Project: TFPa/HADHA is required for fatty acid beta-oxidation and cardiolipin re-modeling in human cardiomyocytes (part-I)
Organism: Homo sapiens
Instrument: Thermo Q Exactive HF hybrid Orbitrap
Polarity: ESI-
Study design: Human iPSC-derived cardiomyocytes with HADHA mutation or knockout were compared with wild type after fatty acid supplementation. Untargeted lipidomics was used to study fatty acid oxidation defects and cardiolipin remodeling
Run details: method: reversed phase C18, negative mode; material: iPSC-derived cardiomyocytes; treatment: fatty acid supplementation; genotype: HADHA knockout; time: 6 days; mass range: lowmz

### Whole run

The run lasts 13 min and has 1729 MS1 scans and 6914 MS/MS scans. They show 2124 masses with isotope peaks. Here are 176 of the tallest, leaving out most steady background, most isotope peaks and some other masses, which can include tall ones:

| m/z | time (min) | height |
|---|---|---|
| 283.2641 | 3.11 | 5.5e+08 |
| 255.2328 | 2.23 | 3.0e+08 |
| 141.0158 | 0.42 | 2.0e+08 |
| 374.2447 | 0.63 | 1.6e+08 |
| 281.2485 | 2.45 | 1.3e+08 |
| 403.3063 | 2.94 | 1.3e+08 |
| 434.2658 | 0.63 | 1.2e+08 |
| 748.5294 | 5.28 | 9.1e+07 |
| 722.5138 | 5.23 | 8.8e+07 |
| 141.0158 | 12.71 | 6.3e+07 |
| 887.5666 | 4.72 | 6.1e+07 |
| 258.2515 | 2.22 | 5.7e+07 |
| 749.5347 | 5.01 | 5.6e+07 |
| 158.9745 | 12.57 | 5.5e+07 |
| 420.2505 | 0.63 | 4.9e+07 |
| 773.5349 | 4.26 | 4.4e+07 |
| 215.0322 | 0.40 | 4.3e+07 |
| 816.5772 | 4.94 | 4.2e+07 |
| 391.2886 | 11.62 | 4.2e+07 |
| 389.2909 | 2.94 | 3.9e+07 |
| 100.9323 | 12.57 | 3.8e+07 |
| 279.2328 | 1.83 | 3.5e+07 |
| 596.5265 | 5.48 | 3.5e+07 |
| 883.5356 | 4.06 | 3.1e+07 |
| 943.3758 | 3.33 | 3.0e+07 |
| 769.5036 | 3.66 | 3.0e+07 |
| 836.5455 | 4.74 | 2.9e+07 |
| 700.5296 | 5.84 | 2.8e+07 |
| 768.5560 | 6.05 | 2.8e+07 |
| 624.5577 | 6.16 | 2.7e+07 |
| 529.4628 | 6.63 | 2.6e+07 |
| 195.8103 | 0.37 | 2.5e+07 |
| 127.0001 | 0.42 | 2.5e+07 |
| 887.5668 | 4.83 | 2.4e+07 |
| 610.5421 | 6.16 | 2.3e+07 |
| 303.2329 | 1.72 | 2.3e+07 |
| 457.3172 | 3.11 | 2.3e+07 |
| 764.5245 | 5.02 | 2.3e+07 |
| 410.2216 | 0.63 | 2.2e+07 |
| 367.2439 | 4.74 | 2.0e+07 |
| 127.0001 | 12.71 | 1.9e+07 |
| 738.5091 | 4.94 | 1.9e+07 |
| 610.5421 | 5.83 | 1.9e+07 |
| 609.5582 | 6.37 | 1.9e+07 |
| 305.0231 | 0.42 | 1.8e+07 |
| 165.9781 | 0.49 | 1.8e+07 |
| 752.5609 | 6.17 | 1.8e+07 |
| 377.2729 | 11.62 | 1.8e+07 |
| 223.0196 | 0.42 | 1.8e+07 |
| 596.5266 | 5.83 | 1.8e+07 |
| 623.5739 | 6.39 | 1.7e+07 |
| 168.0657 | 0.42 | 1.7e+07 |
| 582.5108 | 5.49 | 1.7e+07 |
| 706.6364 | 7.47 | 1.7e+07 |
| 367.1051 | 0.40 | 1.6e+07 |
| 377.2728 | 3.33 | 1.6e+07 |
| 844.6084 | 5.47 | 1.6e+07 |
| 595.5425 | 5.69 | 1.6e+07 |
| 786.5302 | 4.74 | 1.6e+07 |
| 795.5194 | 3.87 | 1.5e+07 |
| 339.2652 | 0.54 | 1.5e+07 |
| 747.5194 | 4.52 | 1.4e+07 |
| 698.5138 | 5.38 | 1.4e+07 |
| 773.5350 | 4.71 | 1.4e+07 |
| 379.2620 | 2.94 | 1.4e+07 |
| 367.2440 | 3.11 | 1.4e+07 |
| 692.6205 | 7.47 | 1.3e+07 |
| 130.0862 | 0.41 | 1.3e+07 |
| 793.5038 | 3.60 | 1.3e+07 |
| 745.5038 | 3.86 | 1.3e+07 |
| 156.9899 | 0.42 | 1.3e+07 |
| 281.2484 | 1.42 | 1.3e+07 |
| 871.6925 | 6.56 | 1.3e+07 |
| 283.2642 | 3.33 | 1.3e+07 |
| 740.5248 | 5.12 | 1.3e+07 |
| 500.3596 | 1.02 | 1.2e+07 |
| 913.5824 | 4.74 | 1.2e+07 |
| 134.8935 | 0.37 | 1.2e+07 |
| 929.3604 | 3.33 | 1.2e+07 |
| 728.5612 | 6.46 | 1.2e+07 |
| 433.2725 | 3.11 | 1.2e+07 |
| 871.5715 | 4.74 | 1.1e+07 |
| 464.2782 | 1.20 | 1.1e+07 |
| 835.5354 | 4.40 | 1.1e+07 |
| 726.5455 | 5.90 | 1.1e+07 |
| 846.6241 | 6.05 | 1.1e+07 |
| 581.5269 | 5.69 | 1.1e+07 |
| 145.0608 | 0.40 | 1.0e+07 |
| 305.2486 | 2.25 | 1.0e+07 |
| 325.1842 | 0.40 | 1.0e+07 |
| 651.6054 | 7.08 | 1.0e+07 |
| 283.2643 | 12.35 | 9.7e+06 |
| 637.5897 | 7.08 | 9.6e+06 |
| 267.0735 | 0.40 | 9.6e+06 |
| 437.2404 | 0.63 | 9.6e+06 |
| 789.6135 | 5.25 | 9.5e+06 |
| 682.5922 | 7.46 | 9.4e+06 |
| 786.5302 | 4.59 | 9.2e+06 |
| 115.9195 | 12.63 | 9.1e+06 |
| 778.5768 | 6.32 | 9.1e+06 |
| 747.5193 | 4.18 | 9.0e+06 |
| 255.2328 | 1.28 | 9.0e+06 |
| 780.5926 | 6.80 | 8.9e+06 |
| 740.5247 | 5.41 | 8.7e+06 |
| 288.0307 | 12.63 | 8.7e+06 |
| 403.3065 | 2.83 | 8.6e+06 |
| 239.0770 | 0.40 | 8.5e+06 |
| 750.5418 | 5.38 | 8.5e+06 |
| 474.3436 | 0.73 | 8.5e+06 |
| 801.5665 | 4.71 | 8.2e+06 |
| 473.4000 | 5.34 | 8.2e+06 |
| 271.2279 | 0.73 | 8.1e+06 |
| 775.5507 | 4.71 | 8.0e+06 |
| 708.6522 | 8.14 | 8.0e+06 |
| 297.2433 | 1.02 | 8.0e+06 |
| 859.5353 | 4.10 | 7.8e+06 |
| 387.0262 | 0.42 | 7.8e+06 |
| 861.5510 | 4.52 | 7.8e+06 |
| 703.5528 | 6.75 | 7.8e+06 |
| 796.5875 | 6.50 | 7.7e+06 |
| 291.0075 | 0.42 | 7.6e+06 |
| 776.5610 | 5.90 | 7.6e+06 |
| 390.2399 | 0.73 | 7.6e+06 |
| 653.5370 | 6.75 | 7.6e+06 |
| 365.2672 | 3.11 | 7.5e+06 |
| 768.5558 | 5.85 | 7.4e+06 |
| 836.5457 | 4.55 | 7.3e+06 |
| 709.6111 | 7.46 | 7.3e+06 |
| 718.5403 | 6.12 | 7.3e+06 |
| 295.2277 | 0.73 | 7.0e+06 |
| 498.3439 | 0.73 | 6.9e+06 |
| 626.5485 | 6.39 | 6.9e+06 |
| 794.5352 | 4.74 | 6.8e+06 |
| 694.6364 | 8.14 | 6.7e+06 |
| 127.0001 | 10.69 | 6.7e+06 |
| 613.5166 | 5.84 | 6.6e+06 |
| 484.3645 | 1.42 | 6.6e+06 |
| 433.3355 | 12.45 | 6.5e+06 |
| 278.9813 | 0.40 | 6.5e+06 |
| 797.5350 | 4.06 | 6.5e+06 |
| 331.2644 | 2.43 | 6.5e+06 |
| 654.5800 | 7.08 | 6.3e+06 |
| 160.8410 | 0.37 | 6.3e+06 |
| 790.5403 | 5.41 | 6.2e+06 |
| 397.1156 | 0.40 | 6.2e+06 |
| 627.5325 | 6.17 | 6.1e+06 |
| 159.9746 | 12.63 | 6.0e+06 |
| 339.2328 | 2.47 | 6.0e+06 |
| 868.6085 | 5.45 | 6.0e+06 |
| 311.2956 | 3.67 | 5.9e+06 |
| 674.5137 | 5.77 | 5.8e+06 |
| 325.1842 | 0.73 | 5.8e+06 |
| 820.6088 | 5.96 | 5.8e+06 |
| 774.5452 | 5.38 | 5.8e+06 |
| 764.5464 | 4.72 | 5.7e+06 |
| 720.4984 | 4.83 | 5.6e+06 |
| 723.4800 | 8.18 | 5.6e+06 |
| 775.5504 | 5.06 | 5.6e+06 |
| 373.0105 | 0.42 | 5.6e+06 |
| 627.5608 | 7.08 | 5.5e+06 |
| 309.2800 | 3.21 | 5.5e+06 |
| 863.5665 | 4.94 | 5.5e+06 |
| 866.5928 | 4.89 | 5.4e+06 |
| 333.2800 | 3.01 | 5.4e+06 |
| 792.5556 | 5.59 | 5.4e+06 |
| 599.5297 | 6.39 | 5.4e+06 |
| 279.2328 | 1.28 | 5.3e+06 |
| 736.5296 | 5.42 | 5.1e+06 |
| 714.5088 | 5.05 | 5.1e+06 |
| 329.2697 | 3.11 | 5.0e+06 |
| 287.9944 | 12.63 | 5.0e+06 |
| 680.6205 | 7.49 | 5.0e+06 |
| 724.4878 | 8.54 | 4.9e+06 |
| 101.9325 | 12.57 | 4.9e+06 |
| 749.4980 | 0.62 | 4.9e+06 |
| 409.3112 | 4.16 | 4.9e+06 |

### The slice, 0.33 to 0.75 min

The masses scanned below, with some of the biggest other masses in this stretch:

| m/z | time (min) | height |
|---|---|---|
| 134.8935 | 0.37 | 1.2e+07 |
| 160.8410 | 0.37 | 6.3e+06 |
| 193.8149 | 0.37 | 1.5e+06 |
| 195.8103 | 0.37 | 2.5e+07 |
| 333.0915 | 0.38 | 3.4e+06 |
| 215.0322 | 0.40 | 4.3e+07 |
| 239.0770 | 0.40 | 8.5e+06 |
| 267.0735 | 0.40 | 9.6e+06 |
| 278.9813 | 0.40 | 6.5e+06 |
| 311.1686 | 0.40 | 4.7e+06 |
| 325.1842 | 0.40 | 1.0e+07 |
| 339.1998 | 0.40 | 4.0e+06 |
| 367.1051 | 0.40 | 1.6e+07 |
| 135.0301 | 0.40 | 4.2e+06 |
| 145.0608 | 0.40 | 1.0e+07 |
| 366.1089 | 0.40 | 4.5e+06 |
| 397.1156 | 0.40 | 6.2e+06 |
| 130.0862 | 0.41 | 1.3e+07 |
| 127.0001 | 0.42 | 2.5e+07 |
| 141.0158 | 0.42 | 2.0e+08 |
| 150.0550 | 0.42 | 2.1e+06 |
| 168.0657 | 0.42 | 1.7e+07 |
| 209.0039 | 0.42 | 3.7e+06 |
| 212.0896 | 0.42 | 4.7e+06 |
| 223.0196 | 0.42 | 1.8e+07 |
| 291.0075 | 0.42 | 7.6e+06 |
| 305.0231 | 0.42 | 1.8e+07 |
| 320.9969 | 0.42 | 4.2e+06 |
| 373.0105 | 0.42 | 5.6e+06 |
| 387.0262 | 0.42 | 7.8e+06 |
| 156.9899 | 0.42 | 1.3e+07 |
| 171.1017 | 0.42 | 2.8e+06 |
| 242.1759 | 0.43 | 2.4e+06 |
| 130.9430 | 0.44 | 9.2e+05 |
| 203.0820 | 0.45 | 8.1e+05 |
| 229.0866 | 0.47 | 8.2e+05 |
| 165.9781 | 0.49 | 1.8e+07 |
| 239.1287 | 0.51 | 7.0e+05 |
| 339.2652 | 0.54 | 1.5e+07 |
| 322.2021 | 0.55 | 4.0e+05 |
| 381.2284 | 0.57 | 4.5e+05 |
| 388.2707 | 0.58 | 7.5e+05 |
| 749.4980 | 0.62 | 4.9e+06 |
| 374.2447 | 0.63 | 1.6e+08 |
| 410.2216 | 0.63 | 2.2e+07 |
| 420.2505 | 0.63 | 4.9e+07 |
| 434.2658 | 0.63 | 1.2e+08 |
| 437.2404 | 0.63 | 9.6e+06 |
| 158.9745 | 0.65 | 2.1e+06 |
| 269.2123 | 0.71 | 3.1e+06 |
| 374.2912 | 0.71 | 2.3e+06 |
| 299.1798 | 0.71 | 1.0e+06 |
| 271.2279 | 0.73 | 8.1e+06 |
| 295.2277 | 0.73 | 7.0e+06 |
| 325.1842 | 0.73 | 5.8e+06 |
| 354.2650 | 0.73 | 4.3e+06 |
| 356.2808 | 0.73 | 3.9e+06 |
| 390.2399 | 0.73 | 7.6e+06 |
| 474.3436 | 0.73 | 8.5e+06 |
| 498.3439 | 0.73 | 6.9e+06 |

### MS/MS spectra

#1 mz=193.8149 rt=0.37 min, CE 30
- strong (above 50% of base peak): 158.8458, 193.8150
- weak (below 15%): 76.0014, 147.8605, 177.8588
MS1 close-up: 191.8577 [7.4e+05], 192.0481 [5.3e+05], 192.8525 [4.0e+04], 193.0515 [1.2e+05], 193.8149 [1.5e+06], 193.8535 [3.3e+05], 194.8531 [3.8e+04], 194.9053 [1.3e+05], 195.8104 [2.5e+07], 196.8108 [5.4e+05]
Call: Reads as inorganic or metal-containing ion. (p = 0.65)

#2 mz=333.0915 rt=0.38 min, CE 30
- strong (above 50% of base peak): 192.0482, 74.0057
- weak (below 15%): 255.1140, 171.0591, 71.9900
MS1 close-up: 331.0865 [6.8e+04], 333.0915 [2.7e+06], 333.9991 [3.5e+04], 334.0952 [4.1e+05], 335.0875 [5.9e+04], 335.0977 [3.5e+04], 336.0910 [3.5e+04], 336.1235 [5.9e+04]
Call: Penicillin G, CC1(C)SC2C(NC(=O)Cc3ccccc3)C(=O)N2C1C(=O)O or a close isomer (C16H18N2O4S, [M-H]-). (p = 0.91) Likely class: Peptidomimetics.

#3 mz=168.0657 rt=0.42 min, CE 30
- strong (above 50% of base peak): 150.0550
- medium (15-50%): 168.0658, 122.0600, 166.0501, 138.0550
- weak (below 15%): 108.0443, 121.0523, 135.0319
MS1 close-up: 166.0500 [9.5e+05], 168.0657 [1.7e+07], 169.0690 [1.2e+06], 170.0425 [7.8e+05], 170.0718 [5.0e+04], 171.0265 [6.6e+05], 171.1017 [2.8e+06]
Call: Neutral losses: H2O to 150.0550, CH2O to 138.0550, CH2O2 to 122.0600. No confident formula. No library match.

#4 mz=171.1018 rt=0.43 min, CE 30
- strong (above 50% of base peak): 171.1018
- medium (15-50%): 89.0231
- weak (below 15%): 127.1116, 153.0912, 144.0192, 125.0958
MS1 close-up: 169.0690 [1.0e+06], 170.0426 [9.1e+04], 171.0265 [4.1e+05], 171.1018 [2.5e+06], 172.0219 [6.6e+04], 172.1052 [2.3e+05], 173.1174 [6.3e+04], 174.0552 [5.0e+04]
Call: Neutral losses: CO2 to 127.1116. Ion formula probably C9H15O3-.

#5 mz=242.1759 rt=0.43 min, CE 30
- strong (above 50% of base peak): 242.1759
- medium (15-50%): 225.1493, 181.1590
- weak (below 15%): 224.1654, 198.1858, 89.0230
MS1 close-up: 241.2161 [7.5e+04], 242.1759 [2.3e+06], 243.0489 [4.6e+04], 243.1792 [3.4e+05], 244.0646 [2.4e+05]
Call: C13H24NO3-; most likely C13H25NO3 as [M-H]-. No structure assigned. (p = 1.00). Likely class: Fatty Acyls.
Structure candidates for C13H25NO3 [M-H]-, most likely first: 13-amino-13-oxotridecanoic acid, NC(=O)CCCCCCCCCCCC(=O)O (in silico) (17%); something else (83%)

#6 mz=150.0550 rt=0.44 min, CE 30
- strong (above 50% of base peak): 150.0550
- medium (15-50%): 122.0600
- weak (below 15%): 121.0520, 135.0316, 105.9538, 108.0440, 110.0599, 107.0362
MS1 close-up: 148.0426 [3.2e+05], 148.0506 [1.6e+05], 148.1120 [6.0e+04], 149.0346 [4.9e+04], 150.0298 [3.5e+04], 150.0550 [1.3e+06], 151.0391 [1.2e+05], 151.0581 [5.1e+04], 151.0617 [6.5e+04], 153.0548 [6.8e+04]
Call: Neutral losses: CO to 122.0600. No confident formula. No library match.

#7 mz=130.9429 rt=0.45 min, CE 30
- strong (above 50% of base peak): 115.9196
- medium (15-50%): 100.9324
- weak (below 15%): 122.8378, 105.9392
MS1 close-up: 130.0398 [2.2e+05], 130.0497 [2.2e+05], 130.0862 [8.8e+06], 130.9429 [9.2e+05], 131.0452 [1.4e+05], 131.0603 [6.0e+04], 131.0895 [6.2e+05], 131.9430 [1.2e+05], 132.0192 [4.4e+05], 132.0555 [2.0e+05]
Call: Reads as inorganic or metal-containing ion. (p = 0.65)

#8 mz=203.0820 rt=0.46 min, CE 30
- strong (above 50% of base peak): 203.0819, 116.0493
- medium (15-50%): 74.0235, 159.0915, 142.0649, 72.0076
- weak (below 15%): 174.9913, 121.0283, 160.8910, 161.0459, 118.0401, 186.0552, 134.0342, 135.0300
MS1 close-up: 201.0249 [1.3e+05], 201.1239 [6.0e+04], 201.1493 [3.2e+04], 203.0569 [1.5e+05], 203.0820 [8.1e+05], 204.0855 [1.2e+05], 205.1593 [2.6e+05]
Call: Neutral losses: CO2 to 159.0915. No confident formula. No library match.

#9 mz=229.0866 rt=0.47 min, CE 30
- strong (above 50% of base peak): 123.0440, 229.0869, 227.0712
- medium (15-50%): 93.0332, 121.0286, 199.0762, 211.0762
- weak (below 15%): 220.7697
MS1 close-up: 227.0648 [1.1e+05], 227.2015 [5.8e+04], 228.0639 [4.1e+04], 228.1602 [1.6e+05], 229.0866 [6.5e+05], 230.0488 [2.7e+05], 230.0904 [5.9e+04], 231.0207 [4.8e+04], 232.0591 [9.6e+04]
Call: Neutral losses: H2O to 211.0762, CH2O to 199.0762. C14H13O3-; most likely C14H14O3 as [M-H]-. No structure assigned.

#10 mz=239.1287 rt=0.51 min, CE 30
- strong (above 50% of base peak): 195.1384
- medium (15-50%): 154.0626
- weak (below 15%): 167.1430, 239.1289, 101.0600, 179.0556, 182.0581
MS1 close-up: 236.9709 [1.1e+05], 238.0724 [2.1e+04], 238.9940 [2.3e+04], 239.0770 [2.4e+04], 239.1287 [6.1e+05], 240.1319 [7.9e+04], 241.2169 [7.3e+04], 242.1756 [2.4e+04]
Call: Neutral losses: CO2 to 195.1384. Ranked ion formulas (unconfirmed): C13H19O4- 0.53. The first would be C13H20O4 as [M-H]-. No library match.

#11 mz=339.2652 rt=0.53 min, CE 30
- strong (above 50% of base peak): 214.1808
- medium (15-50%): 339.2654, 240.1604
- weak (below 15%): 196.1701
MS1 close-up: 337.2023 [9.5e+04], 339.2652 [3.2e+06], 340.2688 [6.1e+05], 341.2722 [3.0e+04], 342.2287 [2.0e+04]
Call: [M-H]- of C19H36N2O3; probably CUDA (internal standard), O=C(O)CCCCCCCCCCCNC(=O)NC1CCCCC1 or a near isomer. (p = 0.75)

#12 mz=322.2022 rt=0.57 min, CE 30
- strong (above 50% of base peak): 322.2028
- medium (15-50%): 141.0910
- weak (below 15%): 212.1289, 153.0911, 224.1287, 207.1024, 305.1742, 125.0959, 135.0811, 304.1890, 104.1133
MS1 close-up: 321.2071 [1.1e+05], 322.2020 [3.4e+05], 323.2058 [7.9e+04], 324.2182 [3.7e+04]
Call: Neutral losses: NH3 to 305.1742. No confident formula. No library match.

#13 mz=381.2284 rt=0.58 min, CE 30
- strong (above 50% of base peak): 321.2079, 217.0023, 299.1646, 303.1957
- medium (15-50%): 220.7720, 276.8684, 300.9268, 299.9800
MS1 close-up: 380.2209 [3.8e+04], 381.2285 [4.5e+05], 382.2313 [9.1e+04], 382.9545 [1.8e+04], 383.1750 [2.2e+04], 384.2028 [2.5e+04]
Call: Neutral losses: C2H4O2 to 321.2079. Ion formula probably C21H33O6-. (p = 0.69).
Structure candidates for C19H30O4 [M+CH3COO]-, most likely first: CC12CCC3C(C(O)CC4CC(O)CCC43C)C1CC(O)C2=O (11%); something else (89%)

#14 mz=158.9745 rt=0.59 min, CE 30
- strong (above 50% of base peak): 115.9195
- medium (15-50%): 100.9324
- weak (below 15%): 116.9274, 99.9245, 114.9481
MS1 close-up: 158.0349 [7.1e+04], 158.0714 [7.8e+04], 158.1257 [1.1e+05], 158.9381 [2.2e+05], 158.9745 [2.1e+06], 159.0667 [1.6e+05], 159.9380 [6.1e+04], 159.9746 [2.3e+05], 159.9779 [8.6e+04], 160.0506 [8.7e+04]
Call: Reads as inorganic or metal-containing ion. (p = 0.80)

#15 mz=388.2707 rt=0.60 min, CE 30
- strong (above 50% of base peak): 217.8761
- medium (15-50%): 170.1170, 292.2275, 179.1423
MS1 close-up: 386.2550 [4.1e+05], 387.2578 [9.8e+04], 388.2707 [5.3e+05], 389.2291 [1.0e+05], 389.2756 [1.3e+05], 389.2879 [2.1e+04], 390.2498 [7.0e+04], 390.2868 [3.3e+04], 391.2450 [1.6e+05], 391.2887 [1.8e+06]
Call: Ion formula probably C20H38NO6-. A better scan would help confirm this. Much of the strong signal is not assigned to this ion.

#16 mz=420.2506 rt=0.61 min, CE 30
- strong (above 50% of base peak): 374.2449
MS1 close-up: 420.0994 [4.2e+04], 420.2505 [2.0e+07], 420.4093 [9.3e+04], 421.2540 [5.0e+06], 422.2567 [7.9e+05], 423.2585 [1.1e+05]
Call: Neutral losses: CH2O2 to 374.2449. Ion formula probably C22H34N3O5-. A better scan would help confirm this. (p = 0.81)

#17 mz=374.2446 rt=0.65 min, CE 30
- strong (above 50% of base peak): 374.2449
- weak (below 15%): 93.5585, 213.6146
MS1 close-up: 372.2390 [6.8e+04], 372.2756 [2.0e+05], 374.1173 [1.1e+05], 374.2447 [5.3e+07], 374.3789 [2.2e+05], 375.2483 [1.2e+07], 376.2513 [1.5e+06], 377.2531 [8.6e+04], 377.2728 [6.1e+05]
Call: Appears at about the same time as scan 16, and the two masses fit one molecule, C21H33N3O3, as [M+HCOO]- there and [M-H]- here. That would make the ion C21H32N3O3-.

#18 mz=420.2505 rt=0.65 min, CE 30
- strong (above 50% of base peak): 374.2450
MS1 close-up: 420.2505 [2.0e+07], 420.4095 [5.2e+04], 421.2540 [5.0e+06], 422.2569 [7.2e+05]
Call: Neutral losses: CH2O2 to 374.2450. Ion formula probably C22H34N3O5-. A better scan would help confirm this. (p = 0.81)

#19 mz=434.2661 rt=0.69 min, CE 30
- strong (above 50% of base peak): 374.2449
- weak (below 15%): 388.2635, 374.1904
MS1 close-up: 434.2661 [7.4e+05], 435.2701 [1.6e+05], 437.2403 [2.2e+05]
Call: Appears at about the same time as scan 16, and together they fit one molecule, C21H33N3O3, as [M+HCOO]- there and [M+CH3COO]- here. Going by this scan only: Neutral losses: C2H4O2 to 374.2449. Ranked ion formulas (unconfirmed): C23H36N3O5- 0.66. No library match.

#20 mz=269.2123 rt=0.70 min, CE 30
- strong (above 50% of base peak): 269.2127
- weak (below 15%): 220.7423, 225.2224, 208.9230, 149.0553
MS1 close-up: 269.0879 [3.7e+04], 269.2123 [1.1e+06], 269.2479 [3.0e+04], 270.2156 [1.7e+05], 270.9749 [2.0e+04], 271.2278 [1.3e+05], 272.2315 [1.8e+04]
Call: Neutral losses: CO2 to 225.2224. Composition C16H29O3-; not identified further. A better scan would help confirm this.

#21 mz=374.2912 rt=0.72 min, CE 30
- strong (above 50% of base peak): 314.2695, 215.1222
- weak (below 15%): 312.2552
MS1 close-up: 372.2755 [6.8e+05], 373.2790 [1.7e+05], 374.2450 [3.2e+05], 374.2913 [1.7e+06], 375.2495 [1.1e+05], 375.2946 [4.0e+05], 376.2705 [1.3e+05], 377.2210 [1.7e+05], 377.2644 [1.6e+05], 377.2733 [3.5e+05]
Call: Neutral losses: C2H4O2 to 314.2695. Ion formula probably C20H40NO5-. (p = 0.82)

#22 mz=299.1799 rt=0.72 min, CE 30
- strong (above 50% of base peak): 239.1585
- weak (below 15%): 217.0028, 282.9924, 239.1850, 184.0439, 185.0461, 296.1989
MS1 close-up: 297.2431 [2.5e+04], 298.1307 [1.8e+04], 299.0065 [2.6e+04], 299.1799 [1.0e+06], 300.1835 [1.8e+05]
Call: Neutral losses: C2H4O2 to 239.1585. Ranked ion formulas (unconfirmed): C15H27N2O2S- 0.23. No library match.

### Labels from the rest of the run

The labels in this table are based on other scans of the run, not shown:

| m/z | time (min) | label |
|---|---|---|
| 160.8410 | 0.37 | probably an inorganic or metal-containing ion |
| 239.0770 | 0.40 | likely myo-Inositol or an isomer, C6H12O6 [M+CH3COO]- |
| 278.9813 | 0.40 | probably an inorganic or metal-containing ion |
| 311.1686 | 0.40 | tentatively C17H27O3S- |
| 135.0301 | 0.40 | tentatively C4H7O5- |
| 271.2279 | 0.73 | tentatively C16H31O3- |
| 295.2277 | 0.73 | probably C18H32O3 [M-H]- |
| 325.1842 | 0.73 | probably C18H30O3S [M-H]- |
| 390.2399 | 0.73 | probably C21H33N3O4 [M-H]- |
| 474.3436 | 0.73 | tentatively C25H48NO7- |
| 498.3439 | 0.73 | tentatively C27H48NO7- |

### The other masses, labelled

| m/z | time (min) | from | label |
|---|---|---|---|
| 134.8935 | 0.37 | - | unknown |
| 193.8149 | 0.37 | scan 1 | probably an inorganic or metal-containing ion |
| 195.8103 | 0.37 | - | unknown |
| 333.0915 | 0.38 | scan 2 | Penicillin G or an isomer, C16H18N2O4S [M-H]- |
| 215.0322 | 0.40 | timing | probably [M+Cl]- of the molecule that gives 239.0770 (likely myo-Inositol or an isomer) |
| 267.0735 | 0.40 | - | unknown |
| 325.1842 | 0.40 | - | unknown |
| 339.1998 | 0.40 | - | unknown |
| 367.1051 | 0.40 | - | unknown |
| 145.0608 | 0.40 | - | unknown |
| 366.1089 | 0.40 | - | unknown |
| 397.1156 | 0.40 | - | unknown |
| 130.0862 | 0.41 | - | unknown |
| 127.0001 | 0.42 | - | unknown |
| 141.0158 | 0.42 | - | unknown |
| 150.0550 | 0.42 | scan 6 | unknown |
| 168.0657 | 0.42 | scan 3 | unknown |
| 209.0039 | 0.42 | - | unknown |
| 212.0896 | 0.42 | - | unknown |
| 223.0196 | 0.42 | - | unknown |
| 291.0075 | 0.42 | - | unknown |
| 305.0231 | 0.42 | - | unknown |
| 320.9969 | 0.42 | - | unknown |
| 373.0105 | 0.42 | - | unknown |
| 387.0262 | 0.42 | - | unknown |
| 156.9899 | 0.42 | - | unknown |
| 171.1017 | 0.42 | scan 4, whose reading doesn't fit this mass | unknown |
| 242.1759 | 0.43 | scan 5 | probably C13H25NO3 [M-H]- |
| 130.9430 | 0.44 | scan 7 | probably an inorganic or metal-containing ion |
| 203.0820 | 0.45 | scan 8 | unknown |
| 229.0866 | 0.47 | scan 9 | probably C14H14O3 [M-H]- |
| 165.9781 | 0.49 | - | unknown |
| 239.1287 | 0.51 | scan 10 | unknown |
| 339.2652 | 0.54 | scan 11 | likely CUDA (internal standard) or an isomer, C19H36N2O3 [M-H]-, often an added standard |
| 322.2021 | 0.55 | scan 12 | unknown |
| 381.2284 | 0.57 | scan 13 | tentatively C21H33O6- |
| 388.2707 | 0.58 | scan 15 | tentatively C20H38NO6- (the spectrum may be mixed) |
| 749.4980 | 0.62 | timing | probably [2M-H]- of the molecule that gives 374.2447 (tentatively C21H33N3O3) |
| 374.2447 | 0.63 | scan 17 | tentatively C21H32N3O3-, which with 420.2505, 434.2658, 410.2216, 437.2404 and 749.4980 fits [M-H]- of C21H33N3O3 |
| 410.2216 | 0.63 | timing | probably [M+Cl]- of the molecule that gives 374.2447 (tentatively C21H33N3O3) |
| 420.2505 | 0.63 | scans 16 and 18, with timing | probably [M+HCOO]- of the molecule that gives 374.2447 (tentatively C21H33N3O3) |
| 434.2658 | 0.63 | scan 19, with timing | probably [M+CH3COO]- of the molecule that gives 374.2447 (tentatively C21H33N3O3) |
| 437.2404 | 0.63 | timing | probably [M+NO3]- of the molecule that gives 374.2447 (tentatively C21H33N3O3) |
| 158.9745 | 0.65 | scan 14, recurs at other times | probably an inorganic or metal-containing ion (perhaps background, or a peak's tail) |
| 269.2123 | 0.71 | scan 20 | probably C16H29O3- |
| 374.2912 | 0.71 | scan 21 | tentatively C20H40NO5- |
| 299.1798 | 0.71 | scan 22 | unknown |
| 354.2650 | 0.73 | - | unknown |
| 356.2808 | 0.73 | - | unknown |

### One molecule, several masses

- At 0.40 min, 2 masses probably come from one molecule, likely myo-Inositol or an isomer (C6H12O6): 239.0770 [M+CH3COO]- and 215.0322 [M+Cl]-.
- At 0.63 min, 6 masses probably come from one molecule, C21H33N3O3: 374.2447 [M-H]-, 420.2505 [M+HCOO]-, 434.2658 [M+CH3COO]-, 410.2216 [M+Cl]-, 437.2404 [M+NO3]- and 749.4980 [2M-H]-.